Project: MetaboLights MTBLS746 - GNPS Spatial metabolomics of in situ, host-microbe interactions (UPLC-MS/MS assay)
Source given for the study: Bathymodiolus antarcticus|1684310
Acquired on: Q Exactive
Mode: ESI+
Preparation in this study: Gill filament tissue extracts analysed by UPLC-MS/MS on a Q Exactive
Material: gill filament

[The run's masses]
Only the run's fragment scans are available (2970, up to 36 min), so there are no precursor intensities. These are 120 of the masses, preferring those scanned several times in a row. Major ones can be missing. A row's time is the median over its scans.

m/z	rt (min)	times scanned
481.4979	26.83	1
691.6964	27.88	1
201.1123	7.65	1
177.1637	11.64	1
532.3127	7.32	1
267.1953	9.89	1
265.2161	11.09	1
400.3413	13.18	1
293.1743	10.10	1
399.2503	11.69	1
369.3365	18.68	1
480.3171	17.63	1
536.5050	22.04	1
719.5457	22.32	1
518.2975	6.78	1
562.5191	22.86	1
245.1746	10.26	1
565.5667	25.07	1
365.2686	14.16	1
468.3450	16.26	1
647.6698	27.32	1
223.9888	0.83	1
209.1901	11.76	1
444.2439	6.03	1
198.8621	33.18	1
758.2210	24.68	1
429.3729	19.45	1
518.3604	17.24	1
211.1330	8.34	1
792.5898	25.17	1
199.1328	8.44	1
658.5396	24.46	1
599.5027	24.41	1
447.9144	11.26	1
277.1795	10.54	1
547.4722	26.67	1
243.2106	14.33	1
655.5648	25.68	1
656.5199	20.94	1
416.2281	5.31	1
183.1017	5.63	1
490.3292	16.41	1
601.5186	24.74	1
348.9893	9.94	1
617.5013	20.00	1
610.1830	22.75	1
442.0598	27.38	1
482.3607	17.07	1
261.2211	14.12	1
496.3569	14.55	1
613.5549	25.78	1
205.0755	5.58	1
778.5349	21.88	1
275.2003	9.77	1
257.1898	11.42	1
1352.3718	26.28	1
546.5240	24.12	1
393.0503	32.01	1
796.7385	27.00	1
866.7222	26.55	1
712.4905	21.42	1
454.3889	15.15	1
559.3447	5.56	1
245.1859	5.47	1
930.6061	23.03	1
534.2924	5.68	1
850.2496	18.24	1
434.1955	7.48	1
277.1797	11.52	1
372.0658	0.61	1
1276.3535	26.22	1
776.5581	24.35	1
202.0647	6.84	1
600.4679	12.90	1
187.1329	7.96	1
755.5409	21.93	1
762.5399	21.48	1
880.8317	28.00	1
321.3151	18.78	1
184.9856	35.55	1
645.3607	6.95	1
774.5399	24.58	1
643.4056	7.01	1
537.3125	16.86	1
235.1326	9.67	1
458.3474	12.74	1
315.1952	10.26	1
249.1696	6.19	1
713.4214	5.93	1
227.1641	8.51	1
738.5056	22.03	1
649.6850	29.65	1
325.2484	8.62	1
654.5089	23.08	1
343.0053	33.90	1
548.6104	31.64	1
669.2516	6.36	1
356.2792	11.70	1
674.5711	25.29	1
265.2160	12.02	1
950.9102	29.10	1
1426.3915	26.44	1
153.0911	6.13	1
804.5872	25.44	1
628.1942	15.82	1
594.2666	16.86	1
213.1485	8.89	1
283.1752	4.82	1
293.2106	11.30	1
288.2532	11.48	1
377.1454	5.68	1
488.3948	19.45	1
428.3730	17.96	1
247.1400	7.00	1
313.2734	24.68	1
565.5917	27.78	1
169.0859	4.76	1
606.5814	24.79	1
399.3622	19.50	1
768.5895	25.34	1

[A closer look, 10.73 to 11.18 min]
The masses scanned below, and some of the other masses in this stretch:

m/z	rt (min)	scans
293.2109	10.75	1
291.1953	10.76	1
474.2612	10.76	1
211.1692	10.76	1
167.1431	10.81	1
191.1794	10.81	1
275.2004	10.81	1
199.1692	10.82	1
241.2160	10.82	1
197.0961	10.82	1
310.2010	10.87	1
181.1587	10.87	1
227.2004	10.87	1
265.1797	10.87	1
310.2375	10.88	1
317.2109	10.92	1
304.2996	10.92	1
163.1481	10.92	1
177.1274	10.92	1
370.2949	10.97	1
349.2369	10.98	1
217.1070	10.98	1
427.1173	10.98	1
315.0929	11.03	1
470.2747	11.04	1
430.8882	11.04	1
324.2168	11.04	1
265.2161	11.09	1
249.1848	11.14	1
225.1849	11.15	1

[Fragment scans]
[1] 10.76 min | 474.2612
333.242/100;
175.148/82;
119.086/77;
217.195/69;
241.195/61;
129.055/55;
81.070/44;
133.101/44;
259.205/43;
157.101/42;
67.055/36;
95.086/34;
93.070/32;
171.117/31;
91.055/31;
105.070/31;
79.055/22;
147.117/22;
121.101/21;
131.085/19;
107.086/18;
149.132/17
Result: Level 3: LPE 18:4 | C23H40NO7P | [M+H]+.
Assigned peaks: 67.055 = C5H7+; 79.055 = C6H7+; 81.070 = C6H9+; 91.055 = C7H7+; 93.070 = C7H9+; 95.086 = C7H11+; 105.070 = C8H9+; 107.086 = C8H11+; 119.086 = C9H11+; 121.101 = C9H13+; 129.055 = C6H9O3+; 131.085 = C10H11+; 133.101 = C10H13+; 147.117 = C11H15+; 149.132 = C11H17+; 157.101 = C12H13+; 171.117 = C13H15+; 175.148 = C13H19+; 217.195 = C16H25+; 241.195 = C18H25+

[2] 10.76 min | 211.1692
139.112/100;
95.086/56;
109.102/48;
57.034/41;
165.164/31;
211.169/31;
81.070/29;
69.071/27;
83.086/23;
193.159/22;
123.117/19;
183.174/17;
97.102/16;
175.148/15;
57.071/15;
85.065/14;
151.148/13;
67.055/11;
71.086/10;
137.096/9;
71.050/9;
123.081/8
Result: Composition C13H23O2+; not identified further. Confidence 1.00.
Assigned peaks: 57.034 = C3H5O+ loss of C10H18O; 57.071 = C4H9+ loss of C9H14O2; 67.055 = C5H7+ loss of C8H16O2; 69.071 = C5H9+ loss of C8H14O2; 71.050 = C4H7O+ loss of C9H16O; 71.086 = C5H11+ loss of C8H12O2; 81.070 = C6H9+ loss of C7H14O2; 83.086 = C6H11+ loss of C7H12O2; 85.065 = C5H9O+ loss of C8H14O; 95.086 = C7H11+ loss of C6H12O2; 97.102 = C7H13+ loss of C6H10O2; 109.102 = C8H13+ loss of C5H10O2; 123.081 = C8H11O+ loss of C5H12O; 123.117 = C9H15+ loss of C4H8O2; 137.096 = C9H13O+ loss of C4H10O; 139.112 = C9H15O+ loss of C4H8O; 151.148 = C11H19+ loss of C2H4O2; 165.164 = C12H21+ loss of CH2O2; 175.148 = C13H19+ loss of 2 H2O; 183.174 = C12H23O+ loss of CO; 193.159 = C13H21O+ loss of H2O; 211.169 = C13H23O2+ precursor

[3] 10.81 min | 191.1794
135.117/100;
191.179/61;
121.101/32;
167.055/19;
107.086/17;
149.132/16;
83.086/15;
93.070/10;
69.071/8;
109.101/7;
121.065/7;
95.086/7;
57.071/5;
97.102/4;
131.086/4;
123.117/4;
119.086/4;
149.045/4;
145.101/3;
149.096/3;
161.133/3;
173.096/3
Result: Composition C14H23+; not identified further. Confidence 1.00.
Assigned peaks: 57.071 = C4H9+ loss of C10H14; 69.071 = C5H9+ loss of C9H14; 83.086 = C6H11+ loss of C8H12; 93.070 = C7H9+ loss of C7H14; 95.086 = C7H11+ loss of C7H12; 97.102 = C7H13+ loss of C7H10; 107.086 = C8H11+ loss of C6H12; 109.101 = C8H13+ loss of C6H10; 121.101 = C9H13+ loss of C5H10; 135.117 = C10H15+ loss of C4H8; 149.132 = C11H17+ loss of C3H6; 191.179 = C14H23+ precursor

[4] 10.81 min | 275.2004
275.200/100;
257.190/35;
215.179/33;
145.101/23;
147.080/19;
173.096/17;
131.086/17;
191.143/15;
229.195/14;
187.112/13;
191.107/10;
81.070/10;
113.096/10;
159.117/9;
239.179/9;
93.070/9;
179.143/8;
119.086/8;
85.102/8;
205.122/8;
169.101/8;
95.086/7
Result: Composition C18H27O2+; not identified further. Confidence 1.00.
Assigned peaks: 81.070 = C6H9+ loss of C12H18O2; 85.102 = C6H13+ loss of C12H14O2; 93.070 = C7H9+ loss of C11H18O2; 95.086 = C7H11+ loss of C11H16O2; 113.096 = C7H13O+ loss of C11H14O; 119.086 = C9H11+ loss of C9H16O2; 131.086 = C10H11+ loss of C8H16O2; 145.101 = C11H13+ loss of C7H14O2; 147.080 = C10H11O+ loss of C8H16O; 159.117 = C12H15+ loss of C6H12O2; 173.096 = C12H13O+ loss of C6H14O; 179.143 = C12H19O+ loss of C6H8O; 187.112 = C13H15O+ loss of C5H12O; 191.107 = C12H15O2+ loss of C6H12; 191.143 = C13H19O+ loss of C5H8O; 205.122 = C13H17O2+ loss of C5H10; 215.179 = C16H23+ loss of C2H4O2; 229.195 = C17H25+ loss of CH2O2; 239.179 = C18H23+ loss of 2 H2O; 275.200 = C18H27O2+ precursor

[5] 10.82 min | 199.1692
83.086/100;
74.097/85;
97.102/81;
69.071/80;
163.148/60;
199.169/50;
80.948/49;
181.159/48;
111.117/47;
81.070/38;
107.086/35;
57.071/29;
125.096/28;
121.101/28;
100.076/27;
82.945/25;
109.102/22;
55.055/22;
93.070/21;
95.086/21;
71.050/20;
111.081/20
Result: Composition C12H23O2+; not identified further. Confidence 1.00.
Assigned peaks: 55.055 = C4H7+ loss of C8H16O2; 57.071 = C4H9+ loss of C8H14O2; 69.071 = C5H9+ loss of C7H14O2; 71.050 = C4H7O+ loss of C8H16O; 81.070 = C6H9+ loss of C6H14O2; 83.086 = C6H11+ loss of C6H12O2; 93.070 = C7H9+; 95.086 = C7H11+ loss of C5H12O2; 97.102 = C7H13+ loss of C5H10O2; 107.086 = C8H11+; 109.102 = C8H13+ loss of C4H10O2; 111.081 = C7H11O+ loss of C5H12O; 111.117 = C8H15+ loss of C4H8O2; 121.101 = C9H13+; 125.096 = C8H13O+ loss of C4H10O; 163.148 = C12H19+ loss of 2 H2O; 181.159 = C12H21O+ loss of H2O; 199.169 = C12H23O2+ precursor

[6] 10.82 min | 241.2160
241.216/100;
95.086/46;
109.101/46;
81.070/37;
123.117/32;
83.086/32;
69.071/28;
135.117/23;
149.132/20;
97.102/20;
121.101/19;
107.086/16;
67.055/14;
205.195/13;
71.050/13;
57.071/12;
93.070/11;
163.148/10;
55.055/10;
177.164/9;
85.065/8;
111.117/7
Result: Likely formula C15H28O2 ([M+H]+, ion C15H29O2+). Confidence 0.86.
Assigned peaks: 55.055 = C4H7+ loss of C11H22O2; 57.071 = C4H9+ loss of C11H20O2; 67.055 = C5H7+ loss of C10H22O2; 69.071 = C5H9+ loss of C10H20O2; 71.050 = C4H7O+ loss of C11H22O; 81.070 = C6H9+ loss of C9H20O2; 83.086 = C6H11+ loss of C9H18O2; 85.065 = C5H9O+ loss of C10H20O; 93.070 = C7H9+; 95.086 = C7H11+ loss of C8H18O2; 97.102 = C7H13+ loss of C8H16O2; 107.086 = C8H11+; 109.101 = C8H13+ loss of C7H16O2; 111.117 = C8H15+ loss of C7H14O2; 121.101 = C9H13+; 123.117 = C9H15+ loss of C6H14O2; 163.148 = C12H19+; 177.164 = C13H21+; 205.195 = C15H25+ loss of 2 H2O; 241.216 = C15H29O2+ precursor

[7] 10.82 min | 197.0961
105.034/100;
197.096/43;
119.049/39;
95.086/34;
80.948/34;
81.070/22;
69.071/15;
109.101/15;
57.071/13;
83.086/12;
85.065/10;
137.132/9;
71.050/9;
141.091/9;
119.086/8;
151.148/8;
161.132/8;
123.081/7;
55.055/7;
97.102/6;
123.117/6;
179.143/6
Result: Likely formula C14H12O ([M+H]+, ion C14H13O+). Confidence 0.81.
Assigned peaks: 55.055 = C4H7+ loss of C10H6O; 71.050 = C4H7O+ loss of C10H6; 81.070 = C6H9+ loss of C8H4O; 105.034 = C7H5O+ loss of C7H8; 119.049 = C8H7O+ loss of C6H6; 197.096 = C14H13O+ precursor

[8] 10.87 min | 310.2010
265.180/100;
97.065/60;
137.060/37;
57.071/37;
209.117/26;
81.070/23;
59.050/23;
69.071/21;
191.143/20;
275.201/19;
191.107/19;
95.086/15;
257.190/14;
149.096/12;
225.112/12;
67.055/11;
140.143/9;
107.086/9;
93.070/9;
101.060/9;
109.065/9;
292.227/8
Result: Composition C17H28NO4+; not identified further. This scan alone may not settle the call. Confidence 0.96.
Assigned peaks: 57.071 = C4H9+; 59.050 = C3H7O+; 67.055 = C5H7+; 69.071 = C5H9+; 81.070 = C6H9+; 93.070 = C7H9+; 95.086 = C7H11+; 97.065 = C6H9O+; 101.060 = C5H9O2+; 107.086 = C8H11+; 109.065 = C7H9O+; 137.060 = C8H9O2+ loss of C9H19NO2; 149.096 = C10H13O+ loss of C7H15NO3; 191.107 = C12H15O2+ loss of C5H13NO2; 191.143 = C13H19O+ loss of C4H9NO3; 209.117 = C12H17O3+ loss of C5H11NO; 225.112 = C12H17O4+ loss of C5H11N; 265.180 = C16H25O3+ loss of CH3NO

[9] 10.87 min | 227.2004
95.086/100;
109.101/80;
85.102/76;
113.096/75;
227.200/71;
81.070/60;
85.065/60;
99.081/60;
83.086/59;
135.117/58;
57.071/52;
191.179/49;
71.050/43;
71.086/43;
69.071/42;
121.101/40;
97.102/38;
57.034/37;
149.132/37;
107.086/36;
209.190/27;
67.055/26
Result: Likely formula C14H26O2 ([M+H]+, ion C14H27O2+). Confidence 0.84.
Assigned peaks: 57.034 = C3H5O+ loss of C11H22O; 57.071 = C4H9+ loss of C10H18O2; 67.055 = C5H7+ loss of C9H20O2; 69.071 = C5H9+ loss of C9H18O2; 71.050 = C4H7O+ loss of C10H20O; 71.086 = C5H11+ loss of C9H16O2; 81.070 = C6H9+ loss of C8H18O2; 83.086 = C6H11+ loss of C8H16O2; 85.065 = C5H9O+ loss of C9H18O; 85.102 = C6H13+ loss of C8H14O2; 95.086 = C7H11+ loss of C7H16O2; 97.102 = C7H13+ loss of C7H14O2; 99.081 = C6H11O+ loss of C8H16O; 107.086 = C8H11+; 109.101 = C8H13+ loss of C6H14O2; 113.096 = C7H13O+ loss of C7H14O; 121.101 = C9H13+; 149.132 = C11H17+; 191.179 = C14H23+ loss of 2 H2O; 209.190 = C14H25O+ loss of H2O; 227.200 = C14H27O2+ precursor

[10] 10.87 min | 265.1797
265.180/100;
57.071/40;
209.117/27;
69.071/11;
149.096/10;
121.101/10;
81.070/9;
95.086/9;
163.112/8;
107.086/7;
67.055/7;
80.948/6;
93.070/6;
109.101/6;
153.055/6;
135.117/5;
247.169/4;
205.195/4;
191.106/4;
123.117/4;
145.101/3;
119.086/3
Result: Composition C16H25O3+; not identified further. Confidence 0.99.
Assigned peaks: 57.071 = C4H9+; 67.055 = C5H7+ loss of C11H18O3; 69.071 = C5H9+ loss of C11H16O3; 81.070 = C6H9+ loss of C10H16O3; 93.070 = C7H9+ loss of C9H16O3; 95.086 = C7H11+ loss of C9H14O3; 107.086 = C8H11+ loss of C8H14O3; 109.101 = C8H13+ loss of C8H12O3; 119.086 = C9H11+ loss of C7H14O3; 121.101 = C9H13+ loss of C7H12O3; 123.117 = C9H15+ loss of C7H10O3; 135.117 = C10H15+ loss of C6H10O3; 145.101 = C11H13+ loss of C5H12O3; 149.096 = C10H13O+ loss of C6H12O2; 153.055 = C8H9O3+ loss of C8H16; 163.112 = C11H15O+ loss of C5H10O2; 191.106 = C12H15O2+ loss of C4H10O; 209.117 = C12H17O3+ loss of C4H8; 247.169 = C16H23O2+ loss of H2O; 265.180 = C16H25O3+ precursor

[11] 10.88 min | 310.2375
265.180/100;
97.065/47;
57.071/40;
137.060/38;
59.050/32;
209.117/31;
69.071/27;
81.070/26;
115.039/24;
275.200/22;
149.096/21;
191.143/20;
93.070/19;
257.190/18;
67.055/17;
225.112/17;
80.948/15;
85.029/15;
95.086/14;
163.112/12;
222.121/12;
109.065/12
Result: Composition C18H32NO3+; not identified further. Confidence 0.97.
Assigned peaks: 57.071 = C4H9+; 59.050 = C3H7O+; 67.055 = C5H7+; 69.071 = C5H9+; 81.070 = C6H9+; 85.029 = C4H5O2+; 93.070 = C7H9+; 95.086 = C7H11+; 97.065 = C6H9O+; 109.065 = C7H9O+; 115.039 = C5H7O3+ loss of C13H25N; 137.060 = C8H9O2+ loss of C10H23NO; 149.096 = C10H13O+ loss of C8H19NO2; 163.112 = C11H15O+ loss of C7H17NO2; 191.143 = C13H19O+ loss of C5H13NO2; 209.117 = C12H17O3+ loss of C6H15N; 265.180 = C16H25O3+ loss of C2H7N

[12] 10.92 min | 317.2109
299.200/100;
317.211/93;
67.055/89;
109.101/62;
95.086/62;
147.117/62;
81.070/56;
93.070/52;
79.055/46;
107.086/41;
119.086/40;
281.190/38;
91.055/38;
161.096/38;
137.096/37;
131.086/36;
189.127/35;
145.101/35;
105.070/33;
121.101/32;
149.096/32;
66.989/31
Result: Composition C20H29O3+; not identified further. Confidence 1.00.
Assigned peaks: 67.055 = C5H7+; 79.055 = C6H7+; 81.070 = C6H9+; 91.055 = C7H7+; 93.070 = C7H9+; 95.086 = C7H11+; 105.070 = C8H9+; 107.086 = C8H11+; 109.101 = C8H13+; 119.086 = C9H11+ loss of C11H18O3; 121.101 = C9H13+ loss of C11H16O3; 131.086 = C10H11+ loss of C10H18O3; 137.096 = C9H13O+ loss of C11H16O2; 145.101 = C11H13+ loss of C9H16O3; 147.117 = C11H15+ loss of C9H14O3; 149.096 = C10H13O+ loss of C10H16O2; 161.096 = C11H13O+ loss of C9H16O2; 189.127 = C13H17O+ loss of C7H12O2; 281.190 = C20H25O+ loss of 2 H2O; 317.211 = C20H29O3+ precursor

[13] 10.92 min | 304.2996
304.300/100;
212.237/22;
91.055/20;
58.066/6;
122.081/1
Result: [M]+ of C21H38N: Benzododecinium, CCCCCCCCCCCC[N+](C)(C)Cc1ccccc1, or an isomer much like it. Confidence 0.96. Class: Benzene and substituted derivatives.
Assigned peaks: 58.066 = C3H8N+; 91.055 = C7H7+; 212.237 = C14H30N+ loss of C7H8; 304.300 = C21H38N+ precursor

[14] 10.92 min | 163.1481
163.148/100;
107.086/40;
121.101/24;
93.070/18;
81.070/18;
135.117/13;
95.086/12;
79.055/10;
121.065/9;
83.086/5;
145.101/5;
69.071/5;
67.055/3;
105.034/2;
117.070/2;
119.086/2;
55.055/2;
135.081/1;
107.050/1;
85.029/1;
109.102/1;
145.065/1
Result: Composition C12H19+; not identified further. Confidence 1.00.
Assigned peaks: 67.055 = C5H7+ loss of C7H12; 69.071 = C5H9+ loss of C7H10; 79.055 = C6H7+ loss of C6H12; 81.070 = C6H9+ loss of C6H10; 83.086 = C6H11+ loss of C6H8; 93.070 = C7H9+ loss of C5H10; 95.086 = C7H11+ loss of C5H8; 107.086 = C8H11+ loss of C4H8; 121.101 = C9H13+ loss of C3H6; 135.117 = C10H15+ loss of C2H4; 163.148 = C12H19+ precursor

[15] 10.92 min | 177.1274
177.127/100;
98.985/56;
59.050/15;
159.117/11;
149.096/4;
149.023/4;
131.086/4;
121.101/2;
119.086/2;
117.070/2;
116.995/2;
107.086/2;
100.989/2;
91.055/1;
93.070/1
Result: Composition C12H17O+; not identified further. May be an in-source fragment.

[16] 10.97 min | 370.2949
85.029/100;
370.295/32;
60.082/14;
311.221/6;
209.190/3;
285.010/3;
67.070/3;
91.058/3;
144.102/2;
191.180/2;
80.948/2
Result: Likely formula C21H40NO4 ([M]+, ion C21H40NO4+). Confidence 0.88. Class: Fatty Acyls.
Assigned peaks: 60.082 = C3H10N+; 85.029 = C4H5O2+; 370.295 = C21H40NO4+ precursor

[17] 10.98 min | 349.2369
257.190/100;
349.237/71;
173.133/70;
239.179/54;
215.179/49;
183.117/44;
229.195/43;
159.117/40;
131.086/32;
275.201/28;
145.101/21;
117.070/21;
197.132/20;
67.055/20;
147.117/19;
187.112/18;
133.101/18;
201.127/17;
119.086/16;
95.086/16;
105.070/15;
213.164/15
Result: Composition C21H33O4+; not identified further. Confidence 1.00.
Assigned peaks: 67.055 = C5H7+; 95.086 = C7H11+; 105.070 = C8H9+; 117.070 = C9H9+; 119.086 = C9H11+; 131.086 = C10H11+; 133.101 = C10H13+; 145.101 = C11H13+; 147.117 = C11H15+; 159.117 = C12H15+ loss of C9H18O4; 173.133 = C13H17+ loss of C8H16O4; 183.117 = C14H15+; 187.112 = C13H15O+ loss of C8H18O3; 201.127 = C14H17O+ loss of C7H16O3; 213.164 = C16H21+ loss of C5H12O4; 215.179 = C16H23+ loss of C5H10O4; 229.195 = C17H25+ loss of C4H8O4; 239.179 = C18H23+; 257.190 = C18H25O+ loss of C3H8O3; 275.201 = C18H27O2+ loss of C3H6O2; 349.237 = C21H33O4+ precursor

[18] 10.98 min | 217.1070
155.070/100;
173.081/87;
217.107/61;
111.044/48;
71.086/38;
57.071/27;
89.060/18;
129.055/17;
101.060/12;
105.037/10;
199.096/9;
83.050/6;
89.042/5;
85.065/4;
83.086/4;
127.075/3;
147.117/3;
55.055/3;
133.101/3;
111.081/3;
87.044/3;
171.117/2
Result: Tentatively Lactone G (AA-DEG), O=C1CCCCC(=O)OCCOCCO1 or a related isomer (C10H16O5, [M+H]+). Confidence 0.60.
Candidates for C10H16O5 [M+H]+, with the chance of each: Lactone G (AA-DEG), O=C1CCCCC(=O)OCCOCCO1: 30%; something else: 70%
Assigned peaks: 57.071 = C4H9+ loss of C6H8O5; 71.086 = C5H11+ loss of C5H6O5; 83.050 = C5H7O+ loss of C5H10O4; 85.065 = C5H9O+ loss of C5H8O4; 89.060 = C4H9O2+ loss of C6H8O3; 101.060 = C5H9O2+ loss of C5H8O3; 111.044 = C6H7O2+ loss of C4H10O3; 129.055 = C6H9O3+ loss of C4H8O2; 155.070 = C8H11O3+ loss of C2H6O2; 173.081 = C8H13O4+ loss of C2H4O; 199.096 = C10H15O4+ loss of H2O; 217.107 = C10H17O5+ precursor

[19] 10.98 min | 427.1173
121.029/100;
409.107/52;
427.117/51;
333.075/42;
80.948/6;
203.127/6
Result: Tentative composition C26H19O6+. Confidence 0.56.
Assigned peaks: 121.029 = C7H5O2+; 427.117 = C26H19O6+ precursor

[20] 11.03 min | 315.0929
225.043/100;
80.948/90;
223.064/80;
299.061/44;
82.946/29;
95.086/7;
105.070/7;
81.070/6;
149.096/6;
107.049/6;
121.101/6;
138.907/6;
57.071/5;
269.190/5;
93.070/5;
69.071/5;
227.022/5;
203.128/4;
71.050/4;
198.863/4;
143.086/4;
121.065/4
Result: Low-mass fragments fit 107.049 C7H7O+, 105.070 C8H9+, 95.086 C7H11+, 81.070 C6H9+. No formula scored well. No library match.

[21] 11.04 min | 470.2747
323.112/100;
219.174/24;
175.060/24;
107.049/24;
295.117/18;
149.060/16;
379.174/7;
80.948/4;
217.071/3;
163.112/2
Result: Tentative composition C24H40NO8+.

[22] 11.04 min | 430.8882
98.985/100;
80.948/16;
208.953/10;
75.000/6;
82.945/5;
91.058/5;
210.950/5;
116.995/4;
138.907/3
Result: Likely inorganic or metal-containing ion. Confidence 0.80.

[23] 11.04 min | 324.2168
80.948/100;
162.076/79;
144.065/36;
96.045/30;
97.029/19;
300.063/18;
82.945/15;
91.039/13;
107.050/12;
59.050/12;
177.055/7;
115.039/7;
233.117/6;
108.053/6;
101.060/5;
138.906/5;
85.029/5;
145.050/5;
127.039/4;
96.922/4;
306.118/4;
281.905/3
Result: Low-mass fragments fit 144.065 C6H10NO3+, 115.039 C5H7O3+, 107.050 C7H7O+, 101.060 C5H9O2+, 97.029 C5H5O2+, 96.045 C5H6NO+, 91.039 C3H7O3+. No formula scored well. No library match.

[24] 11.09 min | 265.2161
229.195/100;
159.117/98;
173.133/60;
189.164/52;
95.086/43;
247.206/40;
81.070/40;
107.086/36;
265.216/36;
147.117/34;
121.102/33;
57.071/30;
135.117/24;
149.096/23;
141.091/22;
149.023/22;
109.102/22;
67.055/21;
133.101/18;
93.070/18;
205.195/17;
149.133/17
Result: Composition C17H29O2+; not identified further. Confidence 0.99.
Assigned peaks: 57.071 = C4H9+; 67.055 = C5H7+ loss of C12H22O2; 81.070 = C6H9+ loss of C11H20O2; 93.070 = C7H9+ loss of C10H20O2; 95.086 = C7H11+ loss of C10H18O2; 107.086 = C8H11+ loss of C9H18O2; 109.102 = C8H13+ loss of C9H16O2; 121.102 = C9H13+ loss of C8H16O2; 133.101 = C10H13+ loss of C7H16O2; 135.117 = C10H15+ loss of C7H14O2; 141.091 = C8H13O2+ loss of C9H16; 147.117 = C11H15+ loss of C6H14O2; 149.096 = C10H13O+ loss of C7H16O; 149.133 = C11H17+ loss of C6H12O2; 189.164 = C14H21+ loss of C3H8O2; 205.195 = C15H25+ loss of C2H4O2; 229.195 = C17H25+ loss of 2 H2O; 247.206 = C17H27O+ loss of H2O; 265.216 = C17H29O2+ precursor

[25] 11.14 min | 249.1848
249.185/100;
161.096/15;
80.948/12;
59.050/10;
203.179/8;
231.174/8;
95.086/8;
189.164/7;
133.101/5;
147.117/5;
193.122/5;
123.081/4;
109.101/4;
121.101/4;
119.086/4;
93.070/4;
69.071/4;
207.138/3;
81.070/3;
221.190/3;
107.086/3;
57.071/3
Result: Likely formula C16H24O2 ([M+H]+, ion C16H25O2+). Confidence 0.82.
Candidates for C16H24O2 [M+H]+, with the chance of each: CC1(C)CCCC2(C)C3CC(=O)OCC3=CCC12: 6%; CC1(C)CCCC2(C)C1=CCC1(C)OC(=O)CC12: 5%; C=C1CC2C(C)(C)CCCC2(C)C2C(=O)OCC12: 4%; something else: 85%
Assigned peaks: 57.071 = C4H9+ loss of C12H16O2; 59.050 = C3H7O+ loss of C13H18O; 69.071 = C5H9+ loss of C11H16O2; 81.070 = C6H9+ loss of C10H16O2; 93.070 = C7H9+ loss of C9H16O2; 95.086 = C7H11+ loss of C9H14O2; 107.086 = C8H11+ loss of C8H14O2; 109.101 = C8H13+ loss of C8H12O2; 119.086 = C9H11+ loss of C7H14O2; 121.101 = C9H13+ loss of C7H12O2; 123.081 = C8H11O+ loss of C8H14O; 133.101 = C10H13+ loss of C6H12O2; 147.117 = C11H15+ loss of C5H10O2; 161.096 = C11H13O+ loss of C5H12O; 189.164 = C14H21+ loss of C2H4O2; 193.122 = C12H17O2+ loss of C4H8; 203.179 = C15H23+ loss of CH2O2; 207.138 = C13H19O2+ loss of C3H6; 221.190 = C15H25O+ loss of CO; 231.174 = C16H23O+ loss of H2O; 249.185 = C16H25O2+ precursor

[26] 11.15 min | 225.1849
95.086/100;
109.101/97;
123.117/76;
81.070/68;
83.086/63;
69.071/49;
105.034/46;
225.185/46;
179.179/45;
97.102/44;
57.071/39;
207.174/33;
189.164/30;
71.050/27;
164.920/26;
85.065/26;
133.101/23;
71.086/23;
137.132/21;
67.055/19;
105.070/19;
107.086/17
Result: Composition C14H25O2+; not identified further. Confidence 1.00.
Assigned peaks: 57.071 = C4H9+ loss of C10H16O2; 67.055 = C5H7+ loss of C9H18O2; 69.071 = C5H9+ loss of C9H16O2; 71.050 = C4H7O+ loss of C10H18O; 71.086 = C5H11+ loss of C9H14O2; 81.070 = C6H9+ loss of C8H16O2; 83.086 = C6H11+ loss of C8H14O2; 85.065 = C5H9O+ loss of C9H16O; 95.086 = C7H11+ loss of C7H14O2; 97.102 = C7H13+ loss of C7H12O2; 105.070 = C8H9+; 107.086 = C8H11+ loss of C6H14O2; 109.101 = C8H13+ loss of C6H12O2; 123.117 = C9H15+ loss of C5H10O2; 137.132 = C10H17+ loss of C4H8O2; 179.179 = C13H23+ loss of CH2O2; 189.164 = C14H21+ loss of 2 H2O; 207.174 = C14H23O+ loss of H2O; 225.185 = C14H25O2+ precursor

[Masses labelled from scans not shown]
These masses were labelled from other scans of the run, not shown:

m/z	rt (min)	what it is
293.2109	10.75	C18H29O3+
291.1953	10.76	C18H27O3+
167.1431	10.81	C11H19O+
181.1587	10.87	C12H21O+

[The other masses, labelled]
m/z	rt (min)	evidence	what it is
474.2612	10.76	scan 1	LPE 18:4, C23H40NO7P [M+H]+
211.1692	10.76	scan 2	C13H23O2+
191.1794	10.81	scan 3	C14H23+
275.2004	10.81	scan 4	C18H27O2+
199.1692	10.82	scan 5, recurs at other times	C12H23O2+ (perhaps background, or a peak's tail)
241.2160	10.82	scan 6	probably C15H28O2 [M+H]+
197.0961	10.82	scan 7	probably C14H12O [M+H]+
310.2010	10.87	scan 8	probably C17H28NO4+
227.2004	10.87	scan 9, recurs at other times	probably C14H26O2 [M+H]+ (perhaps background, or a peak's tail)
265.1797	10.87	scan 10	C16H25O3+
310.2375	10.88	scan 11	C18H32NO3+
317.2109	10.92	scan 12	C20H29O3+
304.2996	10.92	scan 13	Benzododecinium or an isomer, C21H38N [M]+, usually a lab contaminant
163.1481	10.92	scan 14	C12H19+
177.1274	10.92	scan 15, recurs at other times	probably C12H17O+ (perhaps background, or a peak's tail)
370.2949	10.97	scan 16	probably C21H40NO4 [M]+
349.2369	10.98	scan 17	C21H33O4+
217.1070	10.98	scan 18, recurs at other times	tentatively Lactone G (AA-DEG) or an isomer, C10H16O5 [M+H]+, usually a lab contaminant (perhaps background, or a peak's tail)
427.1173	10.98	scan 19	tentatively C26H19O6+
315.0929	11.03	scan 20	unassigned
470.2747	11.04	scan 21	tentatively C24H40NO8+
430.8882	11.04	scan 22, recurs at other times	probably an inorganic or metal-containing ion (perhaps background, or a peak's tail)
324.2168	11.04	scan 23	unassigned
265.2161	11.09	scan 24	C17H29O2+
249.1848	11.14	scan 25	probably C16H24O2 [M+H]+
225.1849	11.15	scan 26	C14H25O2+